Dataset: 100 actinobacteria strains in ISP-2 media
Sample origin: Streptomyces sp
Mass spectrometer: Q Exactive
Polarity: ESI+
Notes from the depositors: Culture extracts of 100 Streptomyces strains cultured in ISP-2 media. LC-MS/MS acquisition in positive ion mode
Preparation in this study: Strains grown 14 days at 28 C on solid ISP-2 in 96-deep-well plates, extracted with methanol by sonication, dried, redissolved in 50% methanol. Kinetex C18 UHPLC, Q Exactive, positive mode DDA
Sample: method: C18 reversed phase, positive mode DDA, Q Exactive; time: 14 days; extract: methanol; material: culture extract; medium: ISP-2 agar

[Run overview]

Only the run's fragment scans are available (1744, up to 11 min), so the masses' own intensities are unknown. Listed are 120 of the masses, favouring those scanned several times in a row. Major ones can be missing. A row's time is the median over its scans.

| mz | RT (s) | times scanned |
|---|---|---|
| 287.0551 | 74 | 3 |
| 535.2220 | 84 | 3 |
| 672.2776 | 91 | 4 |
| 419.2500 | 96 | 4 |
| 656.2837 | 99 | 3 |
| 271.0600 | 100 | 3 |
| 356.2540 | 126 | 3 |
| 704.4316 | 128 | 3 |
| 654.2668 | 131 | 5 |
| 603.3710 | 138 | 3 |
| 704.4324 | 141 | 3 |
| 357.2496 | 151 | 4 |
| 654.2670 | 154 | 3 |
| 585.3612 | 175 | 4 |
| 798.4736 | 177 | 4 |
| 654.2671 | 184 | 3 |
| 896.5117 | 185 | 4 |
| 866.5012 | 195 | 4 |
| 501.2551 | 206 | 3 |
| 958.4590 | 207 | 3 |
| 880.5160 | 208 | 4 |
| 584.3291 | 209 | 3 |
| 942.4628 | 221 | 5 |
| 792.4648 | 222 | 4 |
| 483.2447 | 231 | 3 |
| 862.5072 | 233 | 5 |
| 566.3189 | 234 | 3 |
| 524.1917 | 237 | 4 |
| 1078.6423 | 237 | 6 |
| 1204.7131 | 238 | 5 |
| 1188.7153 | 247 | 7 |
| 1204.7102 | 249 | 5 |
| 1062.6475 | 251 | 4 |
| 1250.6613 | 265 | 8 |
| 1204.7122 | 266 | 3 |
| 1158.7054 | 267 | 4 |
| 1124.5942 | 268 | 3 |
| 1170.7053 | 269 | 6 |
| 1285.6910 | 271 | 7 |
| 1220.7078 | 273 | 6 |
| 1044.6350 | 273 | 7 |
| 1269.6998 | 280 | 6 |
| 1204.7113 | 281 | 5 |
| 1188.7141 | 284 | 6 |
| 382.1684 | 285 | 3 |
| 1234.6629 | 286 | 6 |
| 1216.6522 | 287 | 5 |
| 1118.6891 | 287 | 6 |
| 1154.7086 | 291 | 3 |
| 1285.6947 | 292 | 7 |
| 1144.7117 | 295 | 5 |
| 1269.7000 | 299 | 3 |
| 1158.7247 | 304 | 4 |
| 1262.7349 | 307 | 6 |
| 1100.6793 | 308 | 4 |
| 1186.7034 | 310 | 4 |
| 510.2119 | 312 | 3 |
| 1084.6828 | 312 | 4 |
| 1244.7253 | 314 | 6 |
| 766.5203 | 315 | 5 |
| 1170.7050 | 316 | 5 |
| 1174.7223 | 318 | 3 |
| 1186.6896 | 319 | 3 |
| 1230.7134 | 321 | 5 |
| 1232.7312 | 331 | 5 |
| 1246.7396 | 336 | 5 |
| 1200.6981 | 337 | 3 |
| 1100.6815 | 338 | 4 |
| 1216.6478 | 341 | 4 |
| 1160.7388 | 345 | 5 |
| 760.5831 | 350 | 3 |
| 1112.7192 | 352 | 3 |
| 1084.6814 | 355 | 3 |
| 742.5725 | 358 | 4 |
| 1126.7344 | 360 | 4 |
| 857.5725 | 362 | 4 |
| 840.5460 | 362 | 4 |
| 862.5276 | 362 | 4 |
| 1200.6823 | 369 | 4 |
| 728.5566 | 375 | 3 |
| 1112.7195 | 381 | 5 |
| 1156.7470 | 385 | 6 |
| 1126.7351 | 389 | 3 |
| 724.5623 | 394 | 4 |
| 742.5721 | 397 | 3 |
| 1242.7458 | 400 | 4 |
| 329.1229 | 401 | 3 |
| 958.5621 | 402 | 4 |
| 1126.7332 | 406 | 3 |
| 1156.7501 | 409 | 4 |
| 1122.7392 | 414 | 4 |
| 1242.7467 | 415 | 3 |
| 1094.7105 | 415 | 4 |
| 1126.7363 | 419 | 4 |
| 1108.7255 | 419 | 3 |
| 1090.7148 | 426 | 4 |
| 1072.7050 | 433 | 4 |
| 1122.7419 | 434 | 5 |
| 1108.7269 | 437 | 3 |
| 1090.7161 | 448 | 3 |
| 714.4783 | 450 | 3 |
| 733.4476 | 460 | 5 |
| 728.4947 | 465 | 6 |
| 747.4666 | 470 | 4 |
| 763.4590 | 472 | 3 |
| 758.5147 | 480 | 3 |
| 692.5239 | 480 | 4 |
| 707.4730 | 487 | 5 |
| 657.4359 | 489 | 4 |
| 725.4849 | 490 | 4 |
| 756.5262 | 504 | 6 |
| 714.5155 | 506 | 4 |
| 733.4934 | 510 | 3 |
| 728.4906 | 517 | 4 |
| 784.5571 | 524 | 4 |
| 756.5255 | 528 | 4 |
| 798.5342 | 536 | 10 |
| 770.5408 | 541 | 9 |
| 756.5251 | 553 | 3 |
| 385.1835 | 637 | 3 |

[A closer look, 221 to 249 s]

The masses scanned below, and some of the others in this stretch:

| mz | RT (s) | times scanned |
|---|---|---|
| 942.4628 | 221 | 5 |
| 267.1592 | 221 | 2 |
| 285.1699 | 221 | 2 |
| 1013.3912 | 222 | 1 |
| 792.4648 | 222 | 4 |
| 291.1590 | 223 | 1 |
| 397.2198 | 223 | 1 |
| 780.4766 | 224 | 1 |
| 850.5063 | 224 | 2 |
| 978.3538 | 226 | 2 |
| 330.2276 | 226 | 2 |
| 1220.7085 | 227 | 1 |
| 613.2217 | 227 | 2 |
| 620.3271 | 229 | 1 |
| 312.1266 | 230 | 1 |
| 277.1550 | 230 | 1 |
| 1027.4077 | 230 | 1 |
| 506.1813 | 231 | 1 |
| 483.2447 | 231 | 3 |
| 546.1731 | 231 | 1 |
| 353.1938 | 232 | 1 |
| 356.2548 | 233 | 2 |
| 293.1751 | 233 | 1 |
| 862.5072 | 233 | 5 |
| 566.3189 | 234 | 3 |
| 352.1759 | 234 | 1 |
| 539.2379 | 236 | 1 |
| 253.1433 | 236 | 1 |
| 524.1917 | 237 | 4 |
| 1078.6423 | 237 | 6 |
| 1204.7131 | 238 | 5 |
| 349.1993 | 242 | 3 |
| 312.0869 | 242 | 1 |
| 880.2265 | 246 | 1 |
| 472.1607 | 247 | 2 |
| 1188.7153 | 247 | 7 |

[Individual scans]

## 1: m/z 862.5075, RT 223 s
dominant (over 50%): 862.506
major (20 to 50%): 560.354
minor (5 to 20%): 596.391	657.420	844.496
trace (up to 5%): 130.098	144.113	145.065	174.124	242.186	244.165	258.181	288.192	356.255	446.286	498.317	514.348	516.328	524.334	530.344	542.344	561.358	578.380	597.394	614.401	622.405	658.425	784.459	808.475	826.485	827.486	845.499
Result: Mass differences fit H2O to 844.496, 2 H2O to 826.485, C6H6 to 784.459. By mass alone: 174.124 C7H16N3O2+, 130.098 C5H12N3O+.

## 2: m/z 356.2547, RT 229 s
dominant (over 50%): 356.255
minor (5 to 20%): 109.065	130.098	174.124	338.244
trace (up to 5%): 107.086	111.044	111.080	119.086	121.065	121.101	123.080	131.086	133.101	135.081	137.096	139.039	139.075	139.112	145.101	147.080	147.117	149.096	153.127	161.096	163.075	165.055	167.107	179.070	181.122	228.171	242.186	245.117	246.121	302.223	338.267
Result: Ion formula probably C18H34N3O4+.
Peak formulas, by exact mass:
- m/z 356.255 precursor
- m/z 338.244 C18H32N3O3+ (loss of H2O)
- m/z 302.223 C18H28N3O+ (loss of 3 H2O)
- m/z 242.186 C12H24N3O2+
- m/z 228.171 C11H22N3O2+
- m/z 181.122 C11H17O2+
- m/z 179.070 C10H11O3+
- m/z 174.124 C7H16N3O2+
- m/z 167.107 C10H15O2+
- m/z 165.055 C9H9O3+
- m/z 163.075 C10H11O2+
- m/z 161.096 C11H13O+
- m/z 153.127 C10H17O+
- m/z 149.096 C10H13O+
- m/z 147.117 C11H15+
- m/z 147.080 C10H11O+
- m/z 145.101 C11H13+
- m/z 139.112 C9H15O+
- m/z 139.075 C8H11O2+
- m/z 139.039 C7H7O3+
- m/z 137.096 C9H13O+
- m/z 135.081 C9H11O+
- m/z 133.101 C10H13+
- m/z 131.086 C10H11+
- m/z 130.098 C5H12N3O+
- m/z 123.080 C8H11O+
- m/z 121.101 C9H13+
- m/z 121.065 C8H9O+
- m/z 119.086 C9H11+
- m/z 111.080 C7H11O+
- m/z 111.044 C6H7O2+
- m/z 109.065 C7H9O+
- m/z 107.086 C8H11+

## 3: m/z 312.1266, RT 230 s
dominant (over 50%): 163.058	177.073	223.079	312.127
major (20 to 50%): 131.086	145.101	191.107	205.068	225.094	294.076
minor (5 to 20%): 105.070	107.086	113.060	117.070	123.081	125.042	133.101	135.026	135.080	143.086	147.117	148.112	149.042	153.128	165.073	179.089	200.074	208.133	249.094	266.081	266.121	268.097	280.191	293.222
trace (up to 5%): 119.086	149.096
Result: Ion C15H22NO4S+, likely [M+H]+ of C15H21NO4S; structure open.
Peak formulas, by exact mass:
- m/z 312.127 precursor
- m/z 266.121 C14H20NO2S+ (loss of CH2O2)
- m/z 249.094 C14H17O2S+ (loss of CH5NO2)
- m/z 225.094 C12H17O2S+ (loss of C3H5NO2)
- m/z 223.079 C12H15O2S+ (loss of C3H7NO2)
- m/z 208.133 C12H18NO2+
- m/z 205.068 C12H13OS+
- m/z 200.074 C9H14NO2S+
- m/z 191.107 C12H15O2+
- m/z 179.089 C11H15S+
- m/z 177.073 C11H13S+
- m/z 165.073 C10H13S+
- m/z 163.058 C10H11S+
- m/z 153.128 C10H17O+
- m/z 149.096 C10H13O+
- m/z 149.042 C9H9S+
- m/z 148.112 C10H14N+
- m/z 147.117 C11H15+
- m/z 145.101 C11H13+
- m/z 143.086 C11H11+
- m/z 135.080 C9H11O+
- m/z 135.026 C8H7S+
- m/z 133.101 C10H13+
- m/z 131.086 C10H11+
- m/z 125.042 C7H9S+
- m/z 123.081 C8H11O+
- m/z 119.086 C9H11+
- m/z 117.070 C9H9+
- m/z 113.060 C6H9O2+
- m/z 107.086 C8H11+
- m/z 105.070 C8H9+

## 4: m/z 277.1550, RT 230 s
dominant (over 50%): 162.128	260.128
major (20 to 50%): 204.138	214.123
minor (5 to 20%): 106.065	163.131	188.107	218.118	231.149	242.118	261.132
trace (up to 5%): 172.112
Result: Ion C15H21N2O3+, likely [M+H]+ of C15H20N2O3; structure open.
Peak formulas, by exact mass:
- m/z 260.128 C15H18NO3+ (loss of NH3)
- m/z 242.118 C15H16NO2+ (loss of H2O + NH3)
- m/z 231.149 C14H19N2O+ (loss of CH2O2)
- m/z 218.118 C13H16NO2+ (loss of C2H5NO)
- m/z 214.123 C14H16NO+ (loss of CH5NO2)
- m/z 204.138 C13H18NO+ (loss of C2H3NO2)
- m/z 188.107 C12H14NO+ (loss of C3H7NO2)
- m/z 172.112 C12H14N+
- m/z 162.128 C11H16N+
- m/z 106.065 C7H8N+

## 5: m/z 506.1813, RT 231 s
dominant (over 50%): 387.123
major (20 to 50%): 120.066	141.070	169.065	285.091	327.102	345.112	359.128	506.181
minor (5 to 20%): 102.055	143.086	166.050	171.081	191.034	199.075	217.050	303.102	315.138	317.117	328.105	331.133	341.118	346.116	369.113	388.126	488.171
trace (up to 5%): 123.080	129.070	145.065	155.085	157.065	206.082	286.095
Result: Ion formula probably C28H28NO8+.
Peak formulas, by exact mass:
- m/z 506.181 precursor
- m/z 488.171 C28H26NO7+ (loss of H2O)
- m/z 387.123 C24H19O5+
- m/z 369.113 C24H17O4+
- m/z 359.128 C23H19O4+
- m/z 345.112 C22H17O4+
- m/z 341.118 C23H17O3+
- m/z 331.133 C22H19O3+
- m/z 327.102 C22H15O3+
- m/z 317.117 C21H17O3+
- m/z 315.138 C22H19O2+
- m/z 303.102 C20H15O3+
- m/z 285.091 C20H13O2+
- m/z 217.050 C12H9O4+
- m/z 206.082 C11H12NO3+
- m/z 199.075 C13H11O2+
- m/z 191.034 C10H7O4+
- m/z 171.081 C12H11O+
- m/z 169.065 C12H9O+
- m/z 166.050 C8H8NO3+
- m/z 157.065 C11H9O+
- m/z 155.085 C12H11+
- m/z 145.065 C10H9O+
- m/z 143.086 C11H11+
- m/z 141.070 C11H9+
- m/z 129.070 C10H9+
- m/z 123.080 C8H11O+
- m/z 120.066 C4H10NO3+
- m/z 102.055 C4H8NO2+

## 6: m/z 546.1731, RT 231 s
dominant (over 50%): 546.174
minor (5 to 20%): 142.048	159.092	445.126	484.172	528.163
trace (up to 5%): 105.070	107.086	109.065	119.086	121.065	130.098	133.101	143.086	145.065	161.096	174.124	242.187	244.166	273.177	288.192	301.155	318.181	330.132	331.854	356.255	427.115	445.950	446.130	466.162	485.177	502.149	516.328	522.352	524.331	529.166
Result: Ion formula probably C28H29NNaO9+. This ion alone may not settle the call.
Peak formulas, by exact mass:
- m/z 546.174 precursor
- m/z 528.163 C28H27NNaO8+ (loss of H2O)
- m/z 484.172 C27H27NNaO6+ (loss of CH2O3)
- m/z 466.162 C27H25NNaO5+ (loss of CH4O4)
- m/z 445.126 C24H22NaO7+
- m/z 427.115 C24H20NaO6+
- m/z 330.132 C16H21NNaO5+
- m/z 301.155 C20H22NaO+
- m/z 145.065 C10H9O+
- m/z 143.086 C11H11+
- m/z 142.048 C4H9NNaO3+
- m/z 133.101 C10H13+
- m/z 121.065 C8H9O+
- m/z 119.086 C9H11+
- m/z 109.065 C7H9O+
- m/z 107.086 C8H11+
- m/z 105.070 C8H9+

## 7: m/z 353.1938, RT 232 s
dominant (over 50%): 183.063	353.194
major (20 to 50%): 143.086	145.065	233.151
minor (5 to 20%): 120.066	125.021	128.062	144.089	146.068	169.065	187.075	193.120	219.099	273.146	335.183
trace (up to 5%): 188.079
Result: Mass differences fit H2O to 335.183. By mass alone: 143.086 C11H11+, 120.066 C4H10NO3+. Candidate ion formulas, none certain: C17H30NaO6+, score 0.10.

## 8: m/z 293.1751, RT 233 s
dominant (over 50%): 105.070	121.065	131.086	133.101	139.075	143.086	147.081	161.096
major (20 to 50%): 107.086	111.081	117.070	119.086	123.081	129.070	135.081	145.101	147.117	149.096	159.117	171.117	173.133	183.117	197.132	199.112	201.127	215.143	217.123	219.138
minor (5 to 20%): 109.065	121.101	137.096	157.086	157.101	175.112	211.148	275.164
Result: Level 3: related to the [M+H]+ ion of Verrucarol, CC1=CC2OC3CC(O)C(C)(C2(CO)CC1)C31CO1, with +C2H2 (+26.0157 Da). Likely C17H24O4, observed as [M+H]+. Suggests C2H2 more (two carbons and a double bond). The link is tentative.
Peak formulas, by exact mass:
- m/z 275.164 C17H23O3+ (loss of H2O)
- m/z 219.138 C14H19O2+ (loss of C3H6O2)
- m/z 215.143 C15H19O+ (loss of C2H6O3)
- m/z 211.148 C16H19+
- m/z 201.127 C14H17O+ (loss of C3H8O3)
- m/z 199.112 C14H15O+
- m/z 197.132 C15H17+
- m/z 183.117 C14H15+
- m/z 175.112 C12H15O+
- m/z 173.133 C13H17+
- m/z 171.117 C13H15+
- m/z 161.096 C11H13O+
- m/z 159.117 C12H15+
- m/z 157.101 C12H13+
- m/z 149.096 C10H13O+
- m/z 147.117 C11H15+
- m/z 147.081 C10H11O+
- m/z 145.101 C11H13+
- m/z 143.086 C11H11+
- m/z 135.081 C9H11O+
- m/z 133.101 C10H13+
- m/z 131.086 C10H11+
- m/z 129.070 C10H9+
- m/z 123.081 C8H11O+
- m/z 121.101 C9H13+
- m/z 121.065 C8H9O+
- m/z 119.086 C9H11+
- m/z 117.070 C9H9+
- m/z 109.065 C7H9O+
- m/z 107.086 C8H11+
- m/z 105.070 C8H9+

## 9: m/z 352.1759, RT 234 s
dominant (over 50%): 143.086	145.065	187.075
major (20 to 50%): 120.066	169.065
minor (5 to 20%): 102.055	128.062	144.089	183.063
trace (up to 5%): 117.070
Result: Ion formula probably C18H26NO6+. This ion alone may not settle the call.
Peak formulas, by exact mass:
- m/z 187.075 C12H11O2+
- m/z 169.065 C12H9O+
- m/z 145.065 C10H9O+
- m/z 143.086 C11H11+
- m/z 128.062 C10H8+•
- m/z 120.066 C4H10NO3+
- m/z 117.070 C9H9+
- m/z 102.055 C4H8NO2+

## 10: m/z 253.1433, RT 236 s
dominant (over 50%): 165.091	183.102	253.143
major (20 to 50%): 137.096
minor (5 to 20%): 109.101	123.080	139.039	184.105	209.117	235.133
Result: Ion C14H21O4+, likely [M+H]+ of C14H20O4; structure open.
Peak formulas, by exact mass:
- m/z 253.143 precursor
- m/z 235.133 C14H19O3+ (loss of H2O)
- m/z 209.117 C12H17O3+ (loss of C2H4O)
- m/z 183.102 C10H15O3+ (loss of C4H6O)
- m/z 165.091 C10H13O2+ (loss of C4H8O2)
- m/z 139.039 C7H7O3+
- m/z 137.096 C9H13O+
- m/z 123.080 C8H11O+
- m/z 109.101 C8H13+
Ranked candidates for C14H20O4 [M+H]+:
- Flavesone, CC(C)C(=O)C1C(=O)C(C)(C)C(=O)C(C)(C)C1=O: 0.30
- COC1=C(C)C(=O)C(C(=O)C(C)C)C(=O)C1(C)C: 0.05
- none of these: 0.65

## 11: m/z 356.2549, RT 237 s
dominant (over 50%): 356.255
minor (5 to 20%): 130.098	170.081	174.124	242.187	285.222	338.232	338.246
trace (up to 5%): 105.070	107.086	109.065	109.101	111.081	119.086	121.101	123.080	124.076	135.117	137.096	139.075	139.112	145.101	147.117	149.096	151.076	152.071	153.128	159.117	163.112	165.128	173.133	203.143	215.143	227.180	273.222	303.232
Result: By mass alone: 174.124 C7H16N3O2+, 173.133 C13H17+, 170.081 C8H12NO3+, 165.128 C11H17O+, 163.112 C11H15O+, 159.117 C12H15+, 153.128 C10H17O+, 152.071 C8H10NO2+, 151.076 C9H11O2+, 149.096 C10H13O+, 147.117 C11H15+, 145.101 C11H13+, 139.112 C9H15O+, 137.096 C9H13O+, 135.117 C10H15+, 130.098 C5H12N3O+, 124.076 C7H10NO+, 123.080 C8H11O+, 121.101 C9H13+, 119.086 C9H11+, 111.081 C7H11O+, 109.101 C8H13+, 109.065 C7H9O+, 107.086 C8H11+, 105.070 C8H9+.

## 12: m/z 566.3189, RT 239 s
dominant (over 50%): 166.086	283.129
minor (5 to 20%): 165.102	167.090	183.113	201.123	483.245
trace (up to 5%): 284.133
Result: Ion C27H44N5O8+, likely [M+NH4]+ of C27H40N4O8; structure open. This scan alone may not settle the call.
Peak formulas, by exact mass:
- m/z 483.245 C22H35N4O8+ (loss of C5H9N)
- m/z 283.129 C13H19N2O5+
- m/z 201.123 C9H17N2O3+
- m/z 183.113 C9H15N2O2+
- m/z 166.086 C9H12NO2+
- m/z 165.102 C9H13N2O+

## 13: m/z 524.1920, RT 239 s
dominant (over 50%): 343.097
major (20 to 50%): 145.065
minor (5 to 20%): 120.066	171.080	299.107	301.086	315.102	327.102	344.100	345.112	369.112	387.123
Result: Ion formula probably C28H30NO9+.
Peak formulas, by exact mass:
- m/z 387.123 C24H19O5+
- m/z 345.112 C22H17O4+
- m/z 343.097 C22H15O4+
- m/z 327.102 C22H15O3+
- m/z 315.102 C21H15O3+
- m/z 301.086 C20H13O3+
- m/z 299.107 C21H15O2+
- m/z 171.080 C12H11O+
- m/z 145.065 C10H9O+
- m/z 120.066 C4H10NO3+

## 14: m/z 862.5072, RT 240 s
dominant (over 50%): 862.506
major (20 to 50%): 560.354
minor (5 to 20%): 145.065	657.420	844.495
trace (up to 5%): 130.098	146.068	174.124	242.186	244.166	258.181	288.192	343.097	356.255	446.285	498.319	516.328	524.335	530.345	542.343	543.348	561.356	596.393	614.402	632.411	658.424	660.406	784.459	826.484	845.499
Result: Mass differences fit H2O to 844.495, C6H6 to 784.459. By mass alone: 174.124 C7H16N3O2+, 130.098 C5H12N3O+.

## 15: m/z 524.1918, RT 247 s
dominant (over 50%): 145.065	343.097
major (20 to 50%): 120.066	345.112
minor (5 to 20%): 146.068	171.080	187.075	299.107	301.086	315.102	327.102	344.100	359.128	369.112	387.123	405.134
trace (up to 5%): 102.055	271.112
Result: Ion formula probably C28H30NO9+.
Peak formulas, by exact mass:
- m/z 405.134 C24H21O6+
- m/z 387.123 C24H19O5+
- m/z 359.128 C23H19O4+
- m/z 345.112 C22H17O4+
- m/z 343.097 C22H15O4+
- m/z 327.102 C22H15O3+
- m/z 315.102 C21H15O3+
- m/z 301.086 C20H13O3+
- m/z 299.107 C21H15O2+
- m/z 271.112 C20H15O+
- m/z 187.075 C12H11O2+
- m/z 171.080 C12H11O+
- m/z 145.065 C10H9O+
- m/z 120.066 C4H10NO3+
- m/z 102.055 C4H8NO2+

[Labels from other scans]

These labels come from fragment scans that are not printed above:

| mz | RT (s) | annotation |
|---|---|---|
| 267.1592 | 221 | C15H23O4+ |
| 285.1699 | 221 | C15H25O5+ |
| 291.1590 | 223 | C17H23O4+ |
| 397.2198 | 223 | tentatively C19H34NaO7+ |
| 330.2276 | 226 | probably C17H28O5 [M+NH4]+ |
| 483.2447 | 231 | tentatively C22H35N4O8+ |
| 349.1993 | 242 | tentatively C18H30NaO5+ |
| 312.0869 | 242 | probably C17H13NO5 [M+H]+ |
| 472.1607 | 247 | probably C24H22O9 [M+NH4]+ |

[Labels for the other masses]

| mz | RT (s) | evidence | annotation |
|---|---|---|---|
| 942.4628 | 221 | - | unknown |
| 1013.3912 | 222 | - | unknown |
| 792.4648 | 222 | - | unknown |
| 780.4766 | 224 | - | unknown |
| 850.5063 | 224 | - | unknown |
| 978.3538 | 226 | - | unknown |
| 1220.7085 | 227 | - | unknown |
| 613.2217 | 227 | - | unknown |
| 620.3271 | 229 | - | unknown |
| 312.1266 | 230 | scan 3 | probably C15H21NO4S [M+H]+ |
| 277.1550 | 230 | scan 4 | probably C15H20N2O3 [M+H]+ |
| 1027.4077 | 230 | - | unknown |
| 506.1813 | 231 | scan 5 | tentatively C28H28NO8+ |
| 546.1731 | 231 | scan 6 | tentatively C28H29NNaO9+ |
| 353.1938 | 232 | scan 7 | unknown |
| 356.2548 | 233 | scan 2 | tentatively C18H34N3O4+ |
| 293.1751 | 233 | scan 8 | probably C17H24O4 [M+H]+ |
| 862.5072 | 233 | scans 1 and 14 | unknown |
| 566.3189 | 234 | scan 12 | probably C27H40N4O8 [M+NH4]+ |
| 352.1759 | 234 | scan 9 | tentatively C18H26NO6+ |
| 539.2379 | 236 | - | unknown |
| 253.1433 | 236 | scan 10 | probably C14H20O4 [M+H]+ |
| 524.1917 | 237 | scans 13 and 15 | tentatively C28H30NO9+ |
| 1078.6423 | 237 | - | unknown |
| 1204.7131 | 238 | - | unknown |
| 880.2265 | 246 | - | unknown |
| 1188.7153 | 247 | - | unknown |